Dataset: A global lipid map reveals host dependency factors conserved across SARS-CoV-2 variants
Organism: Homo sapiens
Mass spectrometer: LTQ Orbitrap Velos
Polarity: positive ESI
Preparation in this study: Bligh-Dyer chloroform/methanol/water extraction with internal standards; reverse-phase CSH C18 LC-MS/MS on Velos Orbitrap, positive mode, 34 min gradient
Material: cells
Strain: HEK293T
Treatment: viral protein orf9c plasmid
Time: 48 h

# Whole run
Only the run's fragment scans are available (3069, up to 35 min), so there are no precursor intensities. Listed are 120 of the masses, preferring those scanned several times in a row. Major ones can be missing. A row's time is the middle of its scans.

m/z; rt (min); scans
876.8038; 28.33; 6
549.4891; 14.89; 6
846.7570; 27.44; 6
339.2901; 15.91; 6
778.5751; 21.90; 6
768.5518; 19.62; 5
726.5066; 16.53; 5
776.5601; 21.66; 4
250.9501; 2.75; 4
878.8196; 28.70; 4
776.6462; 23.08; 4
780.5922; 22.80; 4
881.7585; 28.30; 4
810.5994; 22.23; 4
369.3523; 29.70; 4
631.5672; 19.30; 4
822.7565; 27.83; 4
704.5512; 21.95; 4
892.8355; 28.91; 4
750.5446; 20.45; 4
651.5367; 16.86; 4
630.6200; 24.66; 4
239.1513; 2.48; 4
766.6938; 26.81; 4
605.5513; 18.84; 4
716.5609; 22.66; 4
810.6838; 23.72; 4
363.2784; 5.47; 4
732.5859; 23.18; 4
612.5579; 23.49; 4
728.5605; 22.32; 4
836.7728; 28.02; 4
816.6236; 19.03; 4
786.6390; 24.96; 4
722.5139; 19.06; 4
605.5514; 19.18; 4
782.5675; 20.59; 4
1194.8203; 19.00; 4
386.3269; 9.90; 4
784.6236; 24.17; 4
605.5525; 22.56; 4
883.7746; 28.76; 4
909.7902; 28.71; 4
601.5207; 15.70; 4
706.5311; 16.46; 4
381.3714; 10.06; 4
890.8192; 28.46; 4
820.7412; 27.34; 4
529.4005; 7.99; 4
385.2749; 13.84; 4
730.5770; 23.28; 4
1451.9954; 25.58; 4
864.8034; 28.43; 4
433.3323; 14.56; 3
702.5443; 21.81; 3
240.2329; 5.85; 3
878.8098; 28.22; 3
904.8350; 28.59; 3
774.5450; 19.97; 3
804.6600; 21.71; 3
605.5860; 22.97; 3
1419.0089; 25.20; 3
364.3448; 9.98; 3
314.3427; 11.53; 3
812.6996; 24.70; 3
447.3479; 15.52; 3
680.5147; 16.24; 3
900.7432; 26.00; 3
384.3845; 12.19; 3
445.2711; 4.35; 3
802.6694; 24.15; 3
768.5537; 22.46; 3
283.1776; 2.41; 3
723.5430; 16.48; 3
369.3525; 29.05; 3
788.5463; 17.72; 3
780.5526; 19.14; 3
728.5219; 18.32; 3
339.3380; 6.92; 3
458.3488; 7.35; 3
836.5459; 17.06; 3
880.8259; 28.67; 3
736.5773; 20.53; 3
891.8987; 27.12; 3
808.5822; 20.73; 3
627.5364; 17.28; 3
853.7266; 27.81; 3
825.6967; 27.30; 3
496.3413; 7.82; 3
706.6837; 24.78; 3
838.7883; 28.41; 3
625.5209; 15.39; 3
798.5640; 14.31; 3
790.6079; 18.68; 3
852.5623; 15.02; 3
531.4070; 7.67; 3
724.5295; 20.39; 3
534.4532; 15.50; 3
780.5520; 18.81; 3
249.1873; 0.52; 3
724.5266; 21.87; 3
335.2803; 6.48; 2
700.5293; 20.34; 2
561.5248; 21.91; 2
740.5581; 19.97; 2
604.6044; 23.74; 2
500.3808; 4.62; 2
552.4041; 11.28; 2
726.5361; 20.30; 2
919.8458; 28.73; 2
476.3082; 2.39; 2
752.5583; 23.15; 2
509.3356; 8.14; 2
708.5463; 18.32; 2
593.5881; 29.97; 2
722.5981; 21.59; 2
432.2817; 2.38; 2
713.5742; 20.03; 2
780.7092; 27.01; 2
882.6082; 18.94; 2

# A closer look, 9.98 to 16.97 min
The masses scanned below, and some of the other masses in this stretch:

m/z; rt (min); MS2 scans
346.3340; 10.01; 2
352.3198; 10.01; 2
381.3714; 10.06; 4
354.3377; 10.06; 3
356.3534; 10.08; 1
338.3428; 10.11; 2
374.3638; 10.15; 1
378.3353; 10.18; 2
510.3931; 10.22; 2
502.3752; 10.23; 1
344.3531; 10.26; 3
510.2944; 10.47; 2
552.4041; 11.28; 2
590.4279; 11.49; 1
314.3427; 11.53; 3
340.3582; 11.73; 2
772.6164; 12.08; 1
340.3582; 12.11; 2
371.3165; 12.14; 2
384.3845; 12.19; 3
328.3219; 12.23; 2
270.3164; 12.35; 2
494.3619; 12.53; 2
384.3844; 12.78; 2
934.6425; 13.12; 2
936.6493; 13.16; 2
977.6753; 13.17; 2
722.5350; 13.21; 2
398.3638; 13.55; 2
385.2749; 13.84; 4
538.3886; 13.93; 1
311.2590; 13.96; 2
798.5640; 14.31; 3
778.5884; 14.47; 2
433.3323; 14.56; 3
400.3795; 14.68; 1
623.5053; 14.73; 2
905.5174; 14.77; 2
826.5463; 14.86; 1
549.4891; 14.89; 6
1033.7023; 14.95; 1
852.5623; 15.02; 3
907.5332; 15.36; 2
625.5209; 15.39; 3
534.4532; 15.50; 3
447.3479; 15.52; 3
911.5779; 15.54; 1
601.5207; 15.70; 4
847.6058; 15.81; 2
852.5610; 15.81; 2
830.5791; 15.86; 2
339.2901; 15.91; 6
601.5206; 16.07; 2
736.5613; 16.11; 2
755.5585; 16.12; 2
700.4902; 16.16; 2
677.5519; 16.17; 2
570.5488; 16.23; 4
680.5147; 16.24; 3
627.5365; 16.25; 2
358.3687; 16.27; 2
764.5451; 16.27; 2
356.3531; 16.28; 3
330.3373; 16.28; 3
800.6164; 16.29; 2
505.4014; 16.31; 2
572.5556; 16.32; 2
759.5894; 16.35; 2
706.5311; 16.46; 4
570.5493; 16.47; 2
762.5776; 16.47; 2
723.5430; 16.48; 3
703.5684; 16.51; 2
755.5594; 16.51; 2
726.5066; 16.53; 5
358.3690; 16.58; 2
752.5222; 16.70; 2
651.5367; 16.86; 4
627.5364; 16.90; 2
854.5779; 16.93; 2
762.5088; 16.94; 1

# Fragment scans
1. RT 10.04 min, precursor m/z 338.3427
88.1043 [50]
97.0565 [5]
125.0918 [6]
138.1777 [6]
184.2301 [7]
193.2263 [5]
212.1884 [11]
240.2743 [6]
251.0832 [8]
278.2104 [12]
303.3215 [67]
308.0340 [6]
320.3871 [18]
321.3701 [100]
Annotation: The ion is C22H44NO+. This scan alone may not settle the call. Much of the strong signal is not assigned to this ion.

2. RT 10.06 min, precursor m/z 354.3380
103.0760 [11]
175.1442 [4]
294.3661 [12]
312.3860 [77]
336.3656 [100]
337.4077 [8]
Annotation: Tentative composition C22H44NO2+. This scan alone may not settle the call. Much of the strong signal is not assigned to this ion.

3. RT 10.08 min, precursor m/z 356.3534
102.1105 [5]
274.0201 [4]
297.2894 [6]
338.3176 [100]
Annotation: The ion is C22H46NO2+.

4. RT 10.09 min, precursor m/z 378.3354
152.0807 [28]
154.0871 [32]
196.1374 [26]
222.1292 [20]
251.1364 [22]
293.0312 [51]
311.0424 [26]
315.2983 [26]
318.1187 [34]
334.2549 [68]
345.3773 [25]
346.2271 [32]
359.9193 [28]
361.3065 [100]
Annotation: Tentative composition C22H45NNaO2+. Another ion of the same compound would help confirm this. Much of the strong signal is not assigned to this ion.

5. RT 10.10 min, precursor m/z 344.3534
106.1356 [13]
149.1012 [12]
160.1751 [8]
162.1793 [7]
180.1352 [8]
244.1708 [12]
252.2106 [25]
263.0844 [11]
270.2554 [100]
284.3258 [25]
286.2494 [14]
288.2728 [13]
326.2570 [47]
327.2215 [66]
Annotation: Tentative composition C21H46NO2+. Much of the strong signal is not assigned to this ion.

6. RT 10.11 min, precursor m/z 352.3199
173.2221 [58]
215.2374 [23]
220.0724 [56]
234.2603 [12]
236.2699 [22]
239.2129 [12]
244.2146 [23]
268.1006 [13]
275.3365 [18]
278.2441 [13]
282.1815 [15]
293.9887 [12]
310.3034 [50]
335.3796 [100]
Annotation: The ion is C20H43NNaO2+. Another ion of the same compound would help confirm this. Much of the strong signal is not assigned to this ion.

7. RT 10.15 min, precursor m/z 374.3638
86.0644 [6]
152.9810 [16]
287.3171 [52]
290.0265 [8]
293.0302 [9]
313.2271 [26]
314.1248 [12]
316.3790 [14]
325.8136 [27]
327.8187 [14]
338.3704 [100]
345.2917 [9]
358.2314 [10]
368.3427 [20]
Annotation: Tentative composition C22H48NO3+. Another ion of the same compound would help confirm this. Much of the strong signal is not assigned to this ion.

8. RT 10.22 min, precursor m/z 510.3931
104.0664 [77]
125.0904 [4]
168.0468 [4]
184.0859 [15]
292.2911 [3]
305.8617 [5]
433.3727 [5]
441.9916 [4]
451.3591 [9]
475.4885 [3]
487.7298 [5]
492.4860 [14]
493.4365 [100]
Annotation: The ion is C26H57NO6P+. Much of the strong signal is not assigned to this ion.

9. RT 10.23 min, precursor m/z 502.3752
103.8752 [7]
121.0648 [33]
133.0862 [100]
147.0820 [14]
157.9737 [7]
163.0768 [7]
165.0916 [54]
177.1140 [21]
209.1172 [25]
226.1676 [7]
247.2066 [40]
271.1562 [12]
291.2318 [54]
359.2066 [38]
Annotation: Peaks explained: 247.2066 C17H27O+, 165.0916 C10H13O2+. [M+NH4]+ of C27H48O7; a weak lead is CCCCCCCCCc1ccc(OCCOCCOCCOCCOCCOCCO)cc1 or something close to it.
Structure candidates for C27H48O7 [M+NH4]+, most likely first: CCCCCCCCCc1ccc(OCCOCCOCCOCCOCCOCCO)cc1 (37%); CCCCCCC(C)(C)c1ccc(OCCOCCOCCOCCOCCOCCO)cc1 (29%); CCC(C)CCC(CC)c1ccc(OCCOCCOCCOCCOCCOCCO)cc1 (4%); not listed (30%)

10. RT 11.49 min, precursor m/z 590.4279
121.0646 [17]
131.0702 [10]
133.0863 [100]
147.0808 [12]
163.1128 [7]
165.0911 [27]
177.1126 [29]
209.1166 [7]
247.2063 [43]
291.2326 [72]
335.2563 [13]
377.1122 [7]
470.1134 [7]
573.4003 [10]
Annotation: Peaks explained: 291.2326 C19H31O2+, 247.2063 C17H27O+. The ion is C31H60NO9+.

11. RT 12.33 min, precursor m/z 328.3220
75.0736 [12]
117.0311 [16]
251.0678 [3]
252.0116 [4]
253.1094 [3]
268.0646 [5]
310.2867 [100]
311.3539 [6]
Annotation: The ion is C20H42NO2+.

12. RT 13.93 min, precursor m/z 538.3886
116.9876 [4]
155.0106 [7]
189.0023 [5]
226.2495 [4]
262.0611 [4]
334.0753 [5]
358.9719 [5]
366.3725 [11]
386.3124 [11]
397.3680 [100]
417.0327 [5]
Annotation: Fragment formulas: 397.3680 C25H49O3+, 155.0106 C3H8O5P+. lysophosphatidylethanolamine; LPE 22:0; C27H56NO7P; [M+H]+.

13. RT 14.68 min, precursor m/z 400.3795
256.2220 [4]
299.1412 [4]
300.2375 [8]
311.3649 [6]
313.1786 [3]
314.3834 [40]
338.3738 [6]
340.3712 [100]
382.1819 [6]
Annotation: The ion is C24H50NO3+.

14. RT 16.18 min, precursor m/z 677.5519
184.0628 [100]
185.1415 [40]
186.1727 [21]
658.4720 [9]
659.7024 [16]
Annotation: Tentative composition C45H73O4+. This scan alone may not settle the call. Much of the strong signal is not assigned to this ion.

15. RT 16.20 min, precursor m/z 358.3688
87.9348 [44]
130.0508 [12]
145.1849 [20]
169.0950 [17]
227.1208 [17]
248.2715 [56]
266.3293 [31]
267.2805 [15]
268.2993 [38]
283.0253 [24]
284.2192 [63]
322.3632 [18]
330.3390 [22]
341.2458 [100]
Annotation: The ion is C22H48NO2+.

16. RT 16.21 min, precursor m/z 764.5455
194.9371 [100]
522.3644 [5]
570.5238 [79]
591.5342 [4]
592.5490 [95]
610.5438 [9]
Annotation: Tentative composition C40H79NO10P+.

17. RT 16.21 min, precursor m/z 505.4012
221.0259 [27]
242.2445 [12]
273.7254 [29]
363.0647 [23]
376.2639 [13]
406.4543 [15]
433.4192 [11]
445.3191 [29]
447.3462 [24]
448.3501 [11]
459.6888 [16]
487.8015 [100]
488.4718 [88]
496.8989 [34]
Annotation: Tentative composition C30H53N2O4+. This scan alone may not settle the call. Much of the strong signal is not assigned to this ion.

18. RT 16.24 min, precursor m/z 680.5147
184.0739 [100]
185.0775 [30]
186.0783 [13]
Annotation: Tentative composition C36H73NO8P+. The selected precursor is its M+2 isotope peak.

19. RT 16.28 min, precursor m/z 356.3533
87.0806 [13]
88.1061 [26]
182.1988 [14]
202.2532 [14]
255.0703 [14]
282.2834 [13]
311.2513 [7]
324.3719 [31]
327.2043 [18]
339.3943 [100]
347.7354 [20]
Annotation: Tentative composition C22H46NO2+. Much of the strong signal is not assigned to this ion.

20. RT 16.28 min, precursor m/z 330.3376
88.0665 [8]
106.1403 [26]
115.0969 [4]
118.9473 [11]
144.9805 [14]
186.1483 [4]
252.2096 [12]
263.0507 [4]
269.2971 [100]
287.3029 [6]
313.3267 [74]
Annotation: Tentative composition C20H44NO2+. Much of the strong signal is not assigned to this ion.

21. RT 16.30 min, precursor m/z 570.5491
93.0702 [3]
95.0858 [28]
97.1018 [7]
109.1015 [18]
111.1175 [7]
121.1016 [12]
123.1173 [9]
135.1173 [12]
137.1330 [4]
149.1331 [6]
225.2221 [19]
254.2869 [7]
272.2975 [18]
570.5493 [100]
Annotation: Low-mass fragments fit 135.1173 C10H15+, 123.1173 C9H15+, 121.1016 C9H13+, 109.1015 C8H13+, 95.0858 C7H11+. No confident formula. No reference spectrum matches.

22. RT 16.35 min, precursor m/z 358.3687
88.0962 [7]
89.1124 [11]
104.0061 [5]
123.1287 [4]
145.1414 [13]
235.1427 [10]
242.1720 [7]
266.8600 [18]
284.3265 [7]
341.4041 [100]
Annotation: Tentative composition C22H48NO2+.

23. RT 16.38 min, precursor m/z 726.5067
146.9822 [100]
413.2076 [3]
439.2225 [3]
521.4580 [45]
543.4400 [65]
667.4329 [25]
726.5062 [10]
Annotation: Mass differences fit C3H9N to 667.4329. Fragments: 543.4400 C33H60NaO4+, 146.9822 C2H5NaO4P+. Ion C38H74NNaO8P+, likely [M+Na]+ of C38H74NO8P; structure open. Likely class: Glycerophospholipids.

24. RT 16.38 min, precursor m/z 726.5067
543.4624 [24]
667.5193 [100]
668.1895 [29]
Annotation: Tentative composition C38H74NNaO8P+. This scan alone may not settle the call.

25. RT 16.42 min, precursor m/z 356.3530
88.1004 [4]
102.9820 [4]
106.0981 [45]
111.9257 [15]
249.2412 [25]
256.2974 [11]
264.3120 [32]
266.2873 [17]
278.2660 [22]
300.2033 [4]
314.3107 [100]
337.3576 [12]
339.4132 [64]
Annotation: The ion is C22H46NO2+. Much of the strong signal is not assigned to this ion.

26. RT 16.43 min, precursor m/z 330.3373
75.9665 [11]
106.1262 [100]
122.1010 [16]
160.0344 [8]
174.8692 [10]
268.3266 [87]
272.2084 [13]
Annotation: Tentative composition C20H44NO2+. Much of the strong signal is not assigned to this ion.

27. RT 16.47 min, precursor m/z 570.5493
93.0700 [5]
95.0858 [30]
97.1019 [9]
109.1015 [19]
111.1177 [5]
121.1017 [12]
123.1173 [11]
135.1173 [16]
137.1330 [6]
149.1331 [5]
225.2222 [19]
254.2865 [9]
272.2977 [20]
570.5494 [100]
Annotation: Low-mass fragments fit 135.1173 C10H15+, 123.1173 C9H15+, 121.1017 C9H13+, 109.1015 C8H13+, 95.0858 C7H11+. No confident formula. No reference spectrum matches.

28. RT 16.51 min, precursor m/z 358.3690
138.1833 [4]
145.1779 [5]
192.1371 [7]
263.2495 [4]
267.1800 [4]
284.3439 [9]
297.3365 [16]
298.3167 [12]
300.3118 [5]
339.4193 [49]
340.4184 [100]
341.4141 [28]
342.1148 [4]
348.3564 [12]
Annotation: Tentative composition C22H48NO2+.

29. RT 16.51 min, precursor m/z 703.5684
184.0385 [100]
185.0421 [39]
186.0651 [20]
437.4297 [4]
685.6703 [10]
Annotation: Tentative composition C47H75O4+. This scan alone may not settle the call. Much of the strong signal is not assigned to this ion.

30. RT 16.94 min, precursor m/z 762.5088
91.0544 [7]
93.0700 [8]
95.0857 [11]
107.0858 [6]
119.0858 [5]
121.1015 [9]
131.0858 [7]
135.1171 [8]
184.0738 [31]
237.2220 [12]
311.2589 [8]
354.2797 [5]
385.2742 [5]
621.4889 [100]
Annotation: Assigned product ions: 311.2589 C19H35O3+, 237.2220 C16H29O+, 184.0738 C5H15NO4P+, 135.1171 C10H15+, 121.1015 C9H13+, 95.0857 C7H11+. The ion is C43H73NO8P+. Likely class: Glycerophospholipids.

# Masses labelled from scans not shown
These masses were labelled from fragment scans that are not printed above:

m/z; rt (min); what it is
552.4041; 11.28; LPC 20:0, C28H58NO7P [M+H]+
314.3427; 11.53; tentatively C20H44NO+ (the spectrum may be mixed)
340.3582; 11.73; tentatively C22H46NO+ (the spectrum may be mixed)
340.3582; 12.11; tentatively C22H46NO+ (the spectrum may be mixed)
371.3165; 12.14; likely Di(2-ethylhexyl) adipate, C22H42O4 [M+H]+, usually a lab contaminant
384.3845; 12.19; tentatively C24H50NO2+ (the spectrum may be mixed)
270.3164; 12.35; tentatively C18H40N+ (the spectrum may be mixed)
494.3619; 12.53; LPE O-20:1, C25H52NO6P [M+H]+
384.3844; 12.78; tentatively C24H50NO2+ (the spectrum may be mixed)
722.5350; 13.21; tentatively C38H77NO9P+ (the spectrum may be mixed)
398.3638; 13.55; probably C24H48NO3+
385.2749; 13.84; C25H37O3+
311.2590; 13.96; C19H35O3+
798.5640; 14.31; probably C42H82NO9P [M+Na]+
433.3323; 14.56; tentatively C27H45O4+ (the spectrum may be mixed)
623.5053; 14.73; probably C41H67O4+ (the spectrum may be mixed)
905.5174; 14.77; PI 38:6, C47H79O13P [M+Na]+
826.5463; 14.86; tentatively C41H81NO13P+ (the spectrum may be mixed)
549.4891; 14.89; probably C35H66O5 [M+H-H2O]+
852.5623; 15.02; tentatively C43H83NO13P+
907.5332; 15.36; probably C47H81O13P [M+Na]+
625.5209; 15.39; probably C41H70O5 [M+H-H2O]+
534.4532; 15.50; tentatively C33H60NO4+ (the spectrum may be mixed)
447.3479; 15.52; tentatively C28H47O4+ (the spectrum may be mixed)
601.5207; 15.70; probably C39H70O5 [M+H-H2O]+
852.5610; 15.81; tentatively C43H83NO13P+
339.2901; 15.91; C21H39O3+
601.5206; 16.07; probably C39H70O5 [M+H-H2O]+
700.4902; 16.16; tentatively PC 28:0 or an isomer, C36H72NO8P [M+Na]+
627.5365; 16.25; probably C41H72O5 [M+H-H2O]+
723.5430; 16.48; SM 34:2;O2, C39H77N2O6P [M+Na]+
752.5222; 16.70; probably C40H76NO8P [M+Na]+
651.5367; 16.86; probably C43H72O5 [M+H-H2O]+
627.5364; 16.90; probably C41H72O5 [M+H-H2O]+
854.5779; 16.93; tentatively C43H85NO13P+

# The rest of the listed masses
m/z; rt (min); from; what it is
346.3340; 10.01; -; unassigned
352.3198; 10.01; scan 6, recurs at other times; probably C20H43NNaO2+ (the spectrum may be mixed) (perhaps background, or a peak's tail)
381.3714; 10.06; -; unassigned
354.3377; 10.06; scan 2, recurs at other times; tentatively C22H44NO2+ (the spectrum may be mixed) (perhaps background, or a peak's tail)
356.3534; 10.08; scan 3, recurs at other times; probably C22H46NO2+ (perhaps background, or a peak's tail)
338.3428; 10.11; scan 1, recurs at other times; probably C22H44NO+ (the spectrum may be mixed) (perhaps background, or a peak's tail)
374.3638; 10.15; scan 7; tentatively C22H48NO3+ (the spectrum may be mixed)
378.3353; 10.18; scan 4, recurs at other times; tentatively C22H45NNaO2+ (the spectrum may be mixed) (perhaps background, or a peak's tail)
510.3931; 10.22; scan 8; probably C26H57NO6P+ (the spectrum may be mixed)
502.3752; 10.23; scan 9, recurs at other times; tentatively CCCCCCCCCc1ccc(OCCOCCOCCOCCOCCOCCO)cc1 or an isomer, C27H48O7 [M+NH4]+, usually a lab contaminant (perhaps background, or a peak's tail)
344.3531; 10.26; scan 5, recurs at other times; tentatively C21H46NO2+ (the spectrum may be mixed) (perhaps background, or a peak's tail)
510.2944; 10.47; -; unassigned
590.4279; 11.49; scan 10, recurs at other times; C31H60NO9+ (perhaps background, or a peak's tail)
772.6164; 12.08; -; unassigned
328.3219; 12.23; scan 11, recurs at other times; C20H42NO2+ (perhaps background, or a peak's tail)
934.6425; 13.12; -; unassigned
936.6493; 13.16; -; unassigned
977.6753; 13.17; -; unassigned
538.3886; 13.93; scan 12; LPE 22:0, C27H56NO7P [M+H]+
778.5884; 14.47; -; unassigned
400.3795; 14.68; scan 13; C24H50NO3+
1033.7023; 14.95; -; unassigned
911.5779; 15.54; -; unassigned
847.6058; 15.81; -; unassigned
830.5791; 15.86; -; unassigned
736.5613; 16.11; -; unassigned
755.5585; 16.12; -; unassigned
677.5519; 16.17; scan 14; tentatively C45H73O4+ (the spectrum may be mixed)
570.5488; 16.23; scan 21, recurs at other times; unassigned (perhaps background, or a peak's tail)
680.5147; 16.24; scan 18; perhaps an isotope peak of C36H73NO8P+
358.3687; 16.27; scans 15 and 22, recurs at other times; probably C22H48NO2+ (perhaps background, or a peak's tail)
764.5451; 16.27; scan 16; tentatively C40H79NO10P+
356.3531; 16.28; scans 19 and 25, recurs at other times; tentatively C22H46NO2+ (the spectrum may be mixed) (perhaps background, or a peak's tail)
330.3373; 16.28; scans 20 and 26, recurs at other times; tentatively C20H44NO2+ (the spectrum may be mixed) (perhaps background, or a peak's tail)
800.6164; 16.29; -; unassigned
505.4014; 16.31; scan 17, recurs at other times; tentatively C30H53N2O4+ (the spectrum may be mixed) (perhaps background, or a peak's tail)
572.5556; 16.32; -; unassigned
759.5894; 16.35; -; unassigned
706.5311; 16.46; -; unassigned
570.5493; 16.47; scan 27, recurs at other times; unassigned (perhaps background, or a peak's tail)
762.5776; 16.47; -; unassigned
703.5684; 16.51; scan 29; tentatively C47H75O4+ (the spectrum may be mixed)
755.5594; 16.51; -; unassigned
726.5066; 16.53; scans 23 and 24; probably C38H74NO8P [M+Na]+
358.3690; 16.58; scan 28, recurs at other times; tentatively C22H48NO2+ (perhaps background, or a peak's tail)
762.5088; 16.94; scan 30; C43H73NO8P+